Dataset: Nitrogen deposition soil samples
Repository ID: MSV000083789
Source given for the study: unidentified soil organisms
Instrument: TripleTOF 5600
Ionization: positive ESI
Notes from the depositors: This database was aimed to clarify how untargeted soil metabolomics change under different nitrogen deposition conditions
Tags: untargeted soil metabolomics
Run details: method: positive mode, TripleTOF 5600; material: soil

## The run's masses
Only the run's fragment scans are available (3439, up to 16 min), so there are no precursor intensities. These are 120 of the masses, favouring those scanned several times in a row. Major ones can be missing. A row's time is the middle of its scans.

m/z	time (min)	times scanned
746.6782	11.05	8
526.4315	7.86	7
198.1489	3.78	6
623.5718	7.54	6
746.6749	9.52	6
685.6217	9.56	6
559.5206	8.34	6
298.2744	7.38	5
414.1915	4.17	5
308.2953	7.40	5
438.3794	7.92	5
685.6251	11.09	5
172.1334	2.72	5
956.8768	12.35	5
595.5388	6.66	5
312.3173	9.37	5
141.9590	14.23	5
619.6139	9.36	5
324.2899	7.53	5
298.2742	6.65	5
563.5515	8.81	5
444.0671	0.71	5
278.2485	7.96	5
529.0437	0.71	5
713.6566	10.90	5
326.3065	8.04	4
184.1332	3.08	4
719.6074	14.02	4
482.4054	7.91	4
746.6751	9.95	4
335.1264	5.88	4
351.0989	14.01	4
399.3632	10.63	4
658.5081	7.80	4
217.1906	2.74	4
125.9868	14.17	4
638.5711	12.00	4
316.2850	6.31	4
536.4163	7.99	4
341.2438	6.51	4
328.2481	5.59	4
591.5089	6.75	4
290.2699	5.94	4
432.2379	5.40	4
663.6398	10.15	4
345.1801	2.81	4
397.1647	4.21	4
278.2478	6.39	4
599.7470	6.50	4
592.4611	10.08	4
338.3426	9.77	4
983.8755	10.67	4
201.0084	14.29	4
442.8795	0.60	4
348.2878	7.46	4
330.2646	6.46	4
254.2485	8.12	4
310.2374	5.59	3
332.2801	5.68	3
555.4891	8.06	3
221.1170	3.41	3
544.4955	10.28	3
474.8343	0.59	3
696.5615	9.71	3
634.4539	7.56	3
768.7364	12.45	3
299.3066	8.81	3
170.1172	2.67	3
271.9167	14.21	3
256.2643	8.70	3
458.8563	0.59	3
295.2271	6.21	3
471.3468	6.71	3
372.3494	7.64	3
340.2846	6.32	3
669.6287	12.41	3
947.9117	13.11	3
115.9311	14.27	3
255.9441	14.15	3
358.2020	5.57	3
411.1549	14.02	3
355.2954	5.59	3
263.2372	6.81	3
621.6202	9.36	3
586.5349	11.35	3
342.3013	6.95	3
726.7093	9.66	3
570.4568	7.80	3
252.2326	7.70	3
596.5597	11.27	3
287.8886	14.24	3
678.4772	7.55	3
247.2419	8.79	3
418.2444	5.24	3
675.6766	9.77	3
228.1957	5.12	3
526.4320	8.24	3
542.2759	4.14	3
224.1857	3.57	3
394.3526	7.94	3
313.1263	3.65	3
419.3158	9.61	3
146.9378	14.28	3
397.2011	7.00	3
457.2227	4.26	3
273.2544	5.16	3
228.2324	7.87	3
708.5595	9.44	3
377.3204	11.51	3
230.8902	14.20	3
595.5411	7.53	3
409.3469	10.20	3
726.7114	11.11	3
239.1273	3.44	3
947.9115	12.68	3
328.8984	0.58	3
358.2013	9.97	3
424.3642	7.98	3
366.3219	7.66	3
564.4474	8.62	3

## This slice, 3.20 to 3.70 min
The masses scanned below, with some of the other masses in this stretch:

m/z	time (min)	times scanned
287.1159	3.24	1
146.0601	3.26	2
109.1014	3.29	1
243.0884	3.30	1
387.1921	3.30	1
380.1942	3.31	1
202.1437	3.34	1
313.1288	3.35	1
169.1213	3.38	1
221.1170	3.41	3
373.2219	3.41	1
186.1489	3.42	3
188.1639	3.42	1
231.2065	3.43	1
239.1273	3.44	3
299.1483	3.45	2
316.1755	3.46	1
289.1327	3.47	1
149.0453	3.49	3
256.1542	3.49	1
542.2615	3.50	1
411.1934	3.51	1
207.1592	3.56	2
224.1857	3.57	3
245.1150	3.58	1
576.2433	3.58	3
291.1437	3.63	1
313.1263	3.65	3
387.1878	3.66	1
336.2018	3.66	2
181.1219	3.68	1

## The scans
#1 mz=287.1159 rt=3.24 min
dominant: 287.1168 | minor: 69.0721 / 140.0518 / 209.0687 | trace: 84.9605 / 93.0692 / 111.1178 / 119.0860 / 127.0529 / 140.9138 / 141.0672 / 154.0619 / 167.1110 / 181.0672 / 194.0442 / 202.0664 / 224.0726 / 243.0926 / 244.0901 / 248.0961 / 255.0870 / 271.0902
Precursor loses C6H6 to 209.0687. Small ions: 119.0860 C9H11+, 111.1178 C8H15+.

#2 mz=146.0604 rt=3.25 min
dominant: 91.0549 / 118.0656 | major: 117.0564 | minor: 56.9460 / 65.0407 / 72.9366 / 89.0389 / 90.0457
Composition C9H8NO+; not identified further.
Peak assignments: m/z 118.0656 C8H8N+ (loss of CO); m/z 91.0549 C7H7+ (loss of C2HNO); m/z 89.0389 C7H5+ (loss of C2H3NO)

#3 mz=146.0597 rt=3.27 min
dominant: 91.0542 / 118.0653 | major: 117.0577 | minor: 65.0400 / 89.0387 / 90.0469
Composition C9H8NO+; not identified further.
Peak assignments: m/z 118.0653 C8H8N+ (loss of CO); m/z 91.0542 C7H7+ (loss of C2HNO); m/z 89.0387 C7H5+ (loss of C2H3NO); m/z 65.0400 C5H5+ (loss of C4H3NO)

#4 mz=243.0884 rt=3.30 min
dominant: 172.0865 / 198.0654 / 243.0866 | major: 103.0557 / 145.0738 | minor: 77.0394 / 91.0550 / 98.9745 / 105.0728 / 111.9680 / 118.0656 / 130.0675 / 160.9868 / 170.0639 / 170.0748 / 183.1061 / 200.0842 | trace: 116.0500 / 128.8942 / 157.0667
Tentative: lumichrome (C12H10N4O2, [M+H]+), Cc1cc2nc3nc(O)nc(O)c3nc2cc1C, or a close isomer.
Peak assignments: m/z 243.0866 C12H11N4O2+ (precursor); m/z 200.0842 C11H10N3O+ (loss of HNCO); m/z 198.0654 C11H8N3O+ (loss of CH3NO); m/z 172.0865 C10H10N3+ (loss of C2HNO2); m/z 118.0656 C8H8N+; m/z 116.0500 C8H6N+; m/z 103.0557 C8H7+; m/z 91.0550 C7H7+; m/z 77.0394 C6H5+

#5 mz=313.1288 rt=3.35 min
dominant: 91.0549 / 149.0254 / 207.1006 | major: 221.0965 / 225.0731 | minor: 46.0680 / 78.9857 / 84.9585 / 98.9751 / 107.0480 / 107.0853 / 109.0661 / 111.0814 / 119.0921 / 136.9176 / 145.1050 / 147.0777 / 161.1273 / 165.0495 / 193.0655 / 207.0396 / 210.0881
Small ions: 109.0661 C7H9O+, 91.0549 C7H7+. Often a marker: 91.0549 (benzyl or tropylium); isomers are possible.

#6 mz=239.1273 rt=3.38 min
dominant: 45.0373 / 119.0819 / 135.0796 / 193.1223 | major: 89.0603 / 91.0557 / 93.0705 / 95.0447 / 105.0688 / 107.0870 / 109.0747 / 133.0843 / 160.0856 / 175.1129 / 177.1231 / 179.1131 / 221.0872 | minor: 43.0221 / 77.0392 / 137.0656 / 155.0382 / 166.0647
Best ion formula, uncertain: C13H19O4+. Much of the strong signal is not assigned to this ion.

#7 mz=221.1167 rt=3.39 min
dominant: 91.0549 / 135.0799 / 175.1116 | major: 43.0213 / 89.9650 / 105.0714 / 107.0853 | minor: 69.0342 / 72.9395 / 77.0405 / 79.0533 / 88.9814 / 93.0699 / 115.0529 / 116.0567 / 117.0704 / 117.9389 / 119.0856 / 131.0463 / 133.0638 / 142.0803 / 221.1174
Ion C13H17O3+, likely [M+H]+ of C13H16O3; structure open.
Peak assignments: m/z 221.1174 C13H17O3+ (precursor); m/z 175.1116 C12H15O+ (loss of CH2O2); m/z 135.0799 C9H11O+ (loss of C4H6O2); m/z 133.0638 C9H9O+ (loss of C4H8O2); m/z 119.0856 C9H11+; m/z 117.0704 C9H9+; m/z 107.0853 C8H11+; m/z 105.0714 C8H9+; m/z 93.0699 C7H9+; m/z 91.0549 C7H7+; m/z 79.0533 C6H7+; m/z 69.0342 C4H5O+
Structure candidates for C13H16O3 [M+H]+, most likely first: CC(=O)C=CC12OC1(C)C=CC(=O)C2(C)C, p=18%; other, p=82%

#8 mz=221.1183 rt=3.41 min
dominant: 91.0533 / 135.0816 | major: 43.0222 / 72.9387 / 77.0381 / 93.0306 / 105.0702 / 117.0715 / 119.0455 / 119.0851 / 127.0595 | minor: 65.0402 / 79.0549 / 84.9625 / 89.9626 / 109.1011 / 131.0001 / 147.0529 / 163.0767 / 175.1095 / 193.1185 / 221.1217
Ion C13H17O3+, likely [M+H]+ of C13H16O3; structure open.
Peak assignments: m/z 163.0767 C10H11O2+ (loss of C3H6O); m/z 135.0816 C9H11O+ (loss of C4H6O2); m/z 119.0851 C9H11+; m/z 117.0715 C9H9+; m/z 109.1011 C8H13+; m/z 105.0702 C8H9+; m/z 91.0533 C7H7+; m/z 79.0549 C6H7+; m/z 77.0381 C6H5+; m/z 65.0402 C5H5+
Structure candidates for C13H16O3 [M+H]+, most likely first: 1-Oxo-ibuprofen, CC(C)C(=O)c1ccc(C(C)C(=O)O)cc1, p=21%; other, p=79%

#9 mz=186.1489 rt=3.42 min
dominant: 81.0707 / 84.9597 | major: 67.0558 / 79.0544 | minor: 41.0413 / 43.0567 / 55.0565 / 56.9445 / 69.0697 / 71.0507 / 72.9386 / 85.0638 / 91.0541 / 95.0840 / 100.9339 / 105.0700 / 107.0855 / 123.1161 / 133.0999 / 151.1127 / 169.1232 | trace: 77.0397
Composition C10H20NO2+; not identified further.
Peak assignments: m/z 169.1232 C10H17O2+ (loss of NH3); m/z 151.1127 C10H15O+ (loss of H2O + NH3); m/z 123.1161 C9H15+ (loss of CH5NO2); m/z 107.0855 C8H11+; m/z 105.0700 C8H9+; m/z 91.0541 C7H7+; m/z 85.0638 C5H9O+; m/z 81.0707 C6H9+; m/z 79.0544 C6H7+; m/z 77.0397 C6H5+; m/z 71.0507 C4H7O+; m/z 69.0697 C5H9+; m/z 67.0558 C5H7+

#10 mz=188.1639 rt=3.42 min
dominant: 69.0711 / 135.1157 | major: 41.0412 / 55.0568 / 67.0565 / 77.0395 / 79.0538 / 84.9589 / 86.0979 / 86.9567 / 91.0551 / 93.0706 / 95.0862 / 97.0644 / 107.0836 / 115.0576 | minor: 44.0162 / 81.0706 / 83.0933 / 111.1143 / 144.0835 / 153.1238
Composition C10H22NO2+; not identified further.
Peak assignments: m/z 135.1157 C10H15+ (loss of 2 H2O + NH3); m/z 97.0644 C6H9O+; m/z 95.0862 C7H11+; m/z 93.0706 C7H9+; m/z 91.0551 C7H7+; m/z 86.0979 C5H12N+; m/z 81.0706 C6H9+; m/z 79.0538 C6H7+; m/z 77.0395 C6H5+; m/z 69.0711 C5H9+

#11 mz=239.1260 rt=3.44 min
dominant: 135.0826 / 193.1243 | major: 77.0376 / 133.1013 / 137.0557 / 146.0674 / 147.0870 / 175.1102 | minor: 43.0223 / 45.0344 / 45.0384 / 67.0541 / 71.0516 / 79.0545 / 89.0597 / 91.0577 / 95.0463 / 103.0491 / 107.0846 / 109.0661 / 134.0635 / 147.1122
Best ion formula, uncertain: C13H19O4+. This scan alone may not settle the call. Much of the strong signal is not assigned to this ion.

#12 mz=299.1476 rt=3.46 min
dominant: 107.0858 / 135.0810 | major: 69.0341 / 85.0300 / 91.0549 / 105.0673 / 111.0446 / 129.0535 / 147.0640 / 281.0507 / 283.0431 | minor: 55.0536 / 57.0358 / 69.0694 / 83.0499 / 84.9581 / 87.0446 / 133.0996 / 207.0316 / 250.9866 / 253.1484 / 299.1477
Ion C15H23O6+, likely [M+H]+ of C15H22O6; structure open.
Peak assignments: m/z 299.1477 C15H23O6+ (precursor); m/z 147.0640 C6H11O4+; m/z 135.0810 C9H11O+; m/z 129.0535 C6H9O3+; m/z 111.0446 C6H7O2+; m/z 107.0858 C8H11+; m/z 91.0549 C7H7+; m/z 87.0446 C4H7O2+; m/z 85.0300 C4H5O2+; m/z 83.0499 C5H7O+; m/z 69.0694 C5H9+; m/z 69.0341 C4H5O+; m/z 55.0536 C4H7+
Structure candidates for C15H22O6 [M+H]+, most likely first: Cc1ccc(C2OC(CO)C(O)C(C(O)CO)O2)cc1C, p=18%; Cc1ccc(C2OCC(O)C(C(O)C(O)CO)O2)cc1C, p=4%; other, p=78%

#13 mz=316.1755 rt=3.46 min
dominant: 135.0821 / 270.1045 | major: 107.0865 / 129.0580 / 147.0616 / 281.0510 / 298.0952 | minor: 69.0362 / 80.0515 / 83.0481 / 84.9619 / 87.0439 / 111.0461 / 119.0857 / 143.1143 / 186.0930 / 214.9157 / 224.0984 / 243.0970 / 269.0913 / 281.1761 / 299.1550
Elutes with scan 12, and together they fit one molecule, C15H22O6, as [M+H]+ there and [M+NH4]+ here. That would make the ion C15H26NO6+.

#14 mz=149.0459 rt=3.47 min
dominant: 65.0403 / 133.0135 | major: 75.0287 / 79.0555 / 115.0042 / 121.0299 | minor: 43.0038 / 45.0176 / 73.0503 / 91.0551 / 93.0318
Small ions: 79.0555 C6H7+.

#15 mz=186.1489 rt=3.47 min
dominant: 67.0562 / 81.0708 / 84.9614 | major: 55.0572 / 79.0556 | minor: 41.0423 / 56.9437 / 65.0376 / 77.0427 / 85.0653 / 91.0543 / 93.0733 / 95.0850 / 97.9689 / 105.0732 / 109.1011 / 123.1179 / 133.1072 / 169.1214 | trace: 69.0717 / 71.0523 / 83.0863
Composition C10H20NO2+; not identified further.
Peak assignments: m/z 169.1214 C10H17O2+ (loss of NH3); m/z 123.1179 C9H15+ (loss of CH5NO2); m/z 109.1011 C8H13+ (loss of C2H7NO2); m/z 95.0850 C7H11+ (loss of C3H9NO2); m/z 91.0543 C7H7+; m/z 85.0653 C5H9O+; m/z 83.0863 C6H11+; m/z 81.0708 C6H9+; m/z 79.0556 C6H7+; m/z 65.0376 C5H5+

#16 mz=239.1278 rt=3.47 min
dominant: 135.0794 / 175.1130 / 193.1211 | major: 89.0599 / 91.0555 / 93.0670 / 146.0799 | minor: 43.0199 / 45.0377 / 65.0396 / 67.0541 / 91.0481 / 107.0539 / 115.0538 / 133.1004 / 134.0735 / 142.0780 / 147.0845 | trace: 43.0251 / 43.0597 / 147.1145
Best ion formula, uncertain: C13H19O4+.
Peak assignments: m/z 193.1211 C12H17O2+ (loss of CH2O2); m/z 175.1130 C12H15O+ (loss of CH2O2 + H2O); m/z 135.0794 C9H11O+; m/z 133.1004 C10H13+; m/z 115.0538 C9H7+; m/z 91.0555 C7H7+; m/z 89.0599 C4H9O2+; m/z 67.0541 C5H7+; m/z 65.0396 C5H5+

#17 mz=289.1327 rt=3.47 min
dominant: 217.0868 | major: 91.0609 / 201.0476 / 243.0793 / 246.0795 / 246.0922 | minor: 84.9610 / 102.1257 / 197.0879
Candidate ion formulas, none certain: C11H21N4O3S+ 0.08.

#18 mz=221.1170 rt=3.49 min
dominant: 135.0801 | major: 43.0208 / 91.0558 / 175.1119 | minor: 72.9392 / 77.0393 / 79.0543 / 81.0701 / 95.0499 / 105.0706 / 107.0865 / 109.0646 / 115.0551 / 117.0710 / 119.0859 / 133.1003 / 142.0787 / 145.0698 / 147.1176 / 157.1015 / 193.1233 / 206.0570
Ion C13H17O3+, likely [M+H]+ of C13H16O3; structure open.
Peak assignments: m/z 193.1233 C12H17O2+ (loss of CO); m/z 175.1119 C12H15O+ (loss of CH2O2); m/z 157.1015 C12H13+ (loss of CH2O2 + H2O); m/z 147.1176 C11H15+ (loss of C2H2O3); m/z 135.0801 C9H11O+ (loss of C4H6O2); m/z 133.1003 C10H13+ (loss of C3H4O3); m/z 119.0859 C9H11+; m/z 117.0710 C9H9+; m/z 115.0551 C9H7+; m/z 109.0646 C7H9O+; m/z 107.0865 C8H11+; m/z 105.0706 C8H9+; m/z 95.0499 C6H7O+; m/z 91.0558 C7H7+; m/z 81.0701 C6H9+; m/z 79.0543 C6H7+; m/z 77.0393 C6H5+
Structure candidates for C13H16O3 [M+H]+, most likely first: CC(=O)C=CC12OC1(C)C=CC(=O)C2(C)C, p=18%; other, p=82%

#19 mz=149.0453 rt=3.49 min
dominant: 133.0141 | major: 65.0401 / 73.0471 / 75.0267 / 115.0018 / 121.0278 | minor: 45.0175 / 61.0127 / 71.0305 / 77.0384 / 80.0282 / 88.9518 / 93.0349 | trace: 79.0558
Small ions: 65.0401 C5H5+.

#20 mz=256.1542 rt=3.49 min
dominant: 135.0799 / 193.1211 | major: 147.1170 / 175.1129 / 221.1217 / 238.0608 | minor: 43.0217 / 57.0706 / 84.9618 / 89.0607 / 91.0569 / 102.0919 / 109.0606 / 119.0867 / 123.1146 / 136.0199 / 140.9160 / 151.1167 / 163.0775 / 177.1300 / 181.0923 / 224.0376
Best ion formula, uncertain: C13H22NO4+.
Peak assignments: m/z 193.1211 C12H17O2+ (loss of CH5NO2); m/z 175.1129 C12H15O+; m/z 147.1170 C11H15+; m/z 135.0799 C9H11O+; m/z 119.0867 C9H11+; m/z 102.0919 C5H12NO+; m/z 89.0607 C4H9O2+; m/z 57.0706 C4H9+

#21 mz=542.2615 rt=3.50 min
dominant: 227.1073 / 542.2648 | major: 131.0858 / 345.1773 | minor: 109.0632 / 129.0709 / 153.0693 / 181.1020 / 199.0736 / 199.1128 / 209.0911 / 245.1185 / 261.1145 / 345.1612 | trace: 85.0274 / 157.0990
Small ions: 131.0858 C10H11+, 129.0709 C10H9+.

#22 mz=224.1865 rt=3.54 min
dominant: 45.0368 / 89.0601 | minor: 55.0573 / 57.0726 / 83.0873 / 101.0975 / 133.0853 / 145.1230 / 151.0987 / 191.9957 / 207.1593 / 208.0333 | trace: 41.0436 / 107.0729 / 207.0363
[M+NH4]+ of C10H22O4, probably Triethylene glycol monobutyl ether, CCCCOCCOCCOCCO. Much of the strong signal is not assigned to this ion.

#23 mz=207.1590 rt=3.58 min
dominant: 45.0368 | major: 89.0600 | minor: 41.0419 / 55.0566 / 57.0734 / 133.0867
Elutes with scan 22, and together they fit one molecule, C10H22O4, as [M+NH4]+ there and [M+H]+ here. [M+H]+, C10H22O4, C(CC)COCCOCCOCCO, Triethylene glycol monobutyl ether [level 2].
Peak assignments: m/z 133.0867 C6H13O3+ from *CCOCCOCCO; m/z 89.0600 C4H9O2+ from *CCOCCO

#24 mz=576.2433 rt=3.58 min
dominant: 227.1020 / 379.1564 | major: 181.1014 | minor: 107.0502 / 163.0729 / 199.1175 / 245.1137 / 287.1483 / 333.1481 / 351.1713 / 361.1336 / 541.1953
Candidate ion formulas, none certain: C27H39NNaO11+ 0.21.

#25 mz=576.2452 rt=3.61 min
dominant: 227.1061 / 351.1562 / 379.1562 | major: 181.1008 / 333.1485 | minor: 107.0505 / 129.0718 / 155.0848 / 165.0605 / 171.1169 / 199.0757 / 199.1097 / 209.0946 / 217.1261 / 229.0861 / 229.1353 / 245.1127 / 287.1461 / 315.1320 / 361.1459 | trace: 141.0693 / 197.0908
Best ion formula, uncertain: C29H38NO11+.
Peak assignments: m/z 379.1562 C23H23O5+; m/z 333.1485 C22H21O3+; m/z 287.1461 C21H19O+; m/z 229.0861 C14H13O3+; m/z 227.1061 C15H15O2+; m/z 209.0946 C15H13O+; m/z 199.0757 C13H11O2+; m/z 181.1008 C14H13+; m/z 171.1169 C13H15+; m/z 155.0848 C12H11+; m/z 141.0693 C11H9+; m/z 107.0505 C7H7O+

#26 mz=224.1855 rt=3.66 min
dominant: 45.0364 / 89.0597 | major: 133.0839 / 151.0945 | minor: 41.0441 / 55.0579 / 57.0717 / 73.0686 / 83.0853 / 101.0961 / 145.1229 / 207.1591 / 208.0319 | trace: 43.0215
Composition C10H26NO4+; not identified further. Much of the strong signal is not assigned to this ion.

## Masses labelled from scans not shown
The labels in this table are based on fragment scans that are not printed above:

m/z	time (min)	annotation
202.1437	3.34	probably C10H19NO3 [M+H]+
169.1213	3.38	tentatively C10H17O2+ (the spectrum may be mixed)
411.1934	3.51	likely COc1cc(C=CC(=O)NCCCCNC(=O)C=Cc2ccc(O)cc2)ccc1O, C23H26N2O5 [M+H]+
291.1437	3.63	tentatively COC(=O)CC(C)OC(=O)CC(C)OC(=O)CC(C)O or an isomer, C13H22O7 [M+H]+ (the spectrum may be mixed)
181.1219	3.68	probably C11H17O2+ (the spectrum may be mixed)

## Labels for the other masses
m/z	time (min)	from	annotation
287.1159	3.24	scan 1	not assigned
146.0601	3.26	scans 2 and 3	C9H8NO+
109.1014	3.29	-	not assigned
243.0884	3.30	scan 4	tentatively lumichrome or an isomer, C12H10N4O2 [M+H]+
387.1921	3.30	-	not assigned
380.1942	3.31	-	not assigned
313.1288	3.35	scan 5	not assigned
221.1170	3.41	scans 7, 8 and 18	probably C13H16O3 [M+H]+
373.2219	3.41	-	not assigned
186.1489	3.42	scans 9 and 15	C10H20NO2+
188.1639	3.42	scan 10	C10H22NO2+
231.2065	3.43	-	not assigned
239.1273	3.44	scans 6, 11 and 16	tentatively C13H19O4+ (the spectrum may be mixed)
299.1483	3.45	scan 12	probably C15H22O6 [M+H]+
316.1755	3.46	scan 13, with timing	probably [M+NH4]+ of the molecule that gives 299.1483 (C15H22O6)
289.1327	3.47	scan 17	not assigned
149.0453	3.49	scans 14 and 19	not assigned
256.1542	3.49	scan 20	tentatively C13H22NO4+
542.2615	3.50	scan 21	not assigned
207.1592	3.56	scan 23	putatively Triethylene glycol monobutyl ether, C10H22O4 [M+H]+, usually a lab contaminant
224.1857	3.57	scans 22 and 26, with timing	probably [M+NH4]+ of the molecule that gives 207.1592 (putatively Triethylene glycol monobutyl ether), usually a lab contaminant
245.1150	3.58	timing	probably [M+K]+ of the molecule that gives 207.1592 (putatively Triethylene glycol monobutyl ether), usually a lab contaminant
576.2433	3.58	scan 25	tentatively C29H38NO11+
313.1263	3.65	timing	probably [M+Na]+ of the molecule that gives 291.1437 (tentatively COC(=O)CC(C)OC(=O)CC(C)OC(=O)CC(C)O or an isomer)
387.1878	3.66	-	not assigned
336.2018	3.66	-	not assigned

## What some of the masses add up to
- At 3.45 min, 2 masses probably come from one molecule, C15H22O6: 299.1483 [M+H]+ and 316.1755 [M+NH4]+.
- At 3.56 min, 3 masses probably come from one molecule, putatively Triethylene glycol monobutyl ether (C10H22O4), usually a lab contaminant: 207.1592 [M+H]+, 224.1857 [M+NH4]+ and 245.1150 [M+K]+.
- At 3.63 min, 2 masses probably come from one molecule, tentatively COC(=O)CC(C)OC(=O)CC(C)OC(=O)CC(C)O or an isomer (C13H22O7): 291.1437 [M+H]+ and 313.1263 [M+Na]+.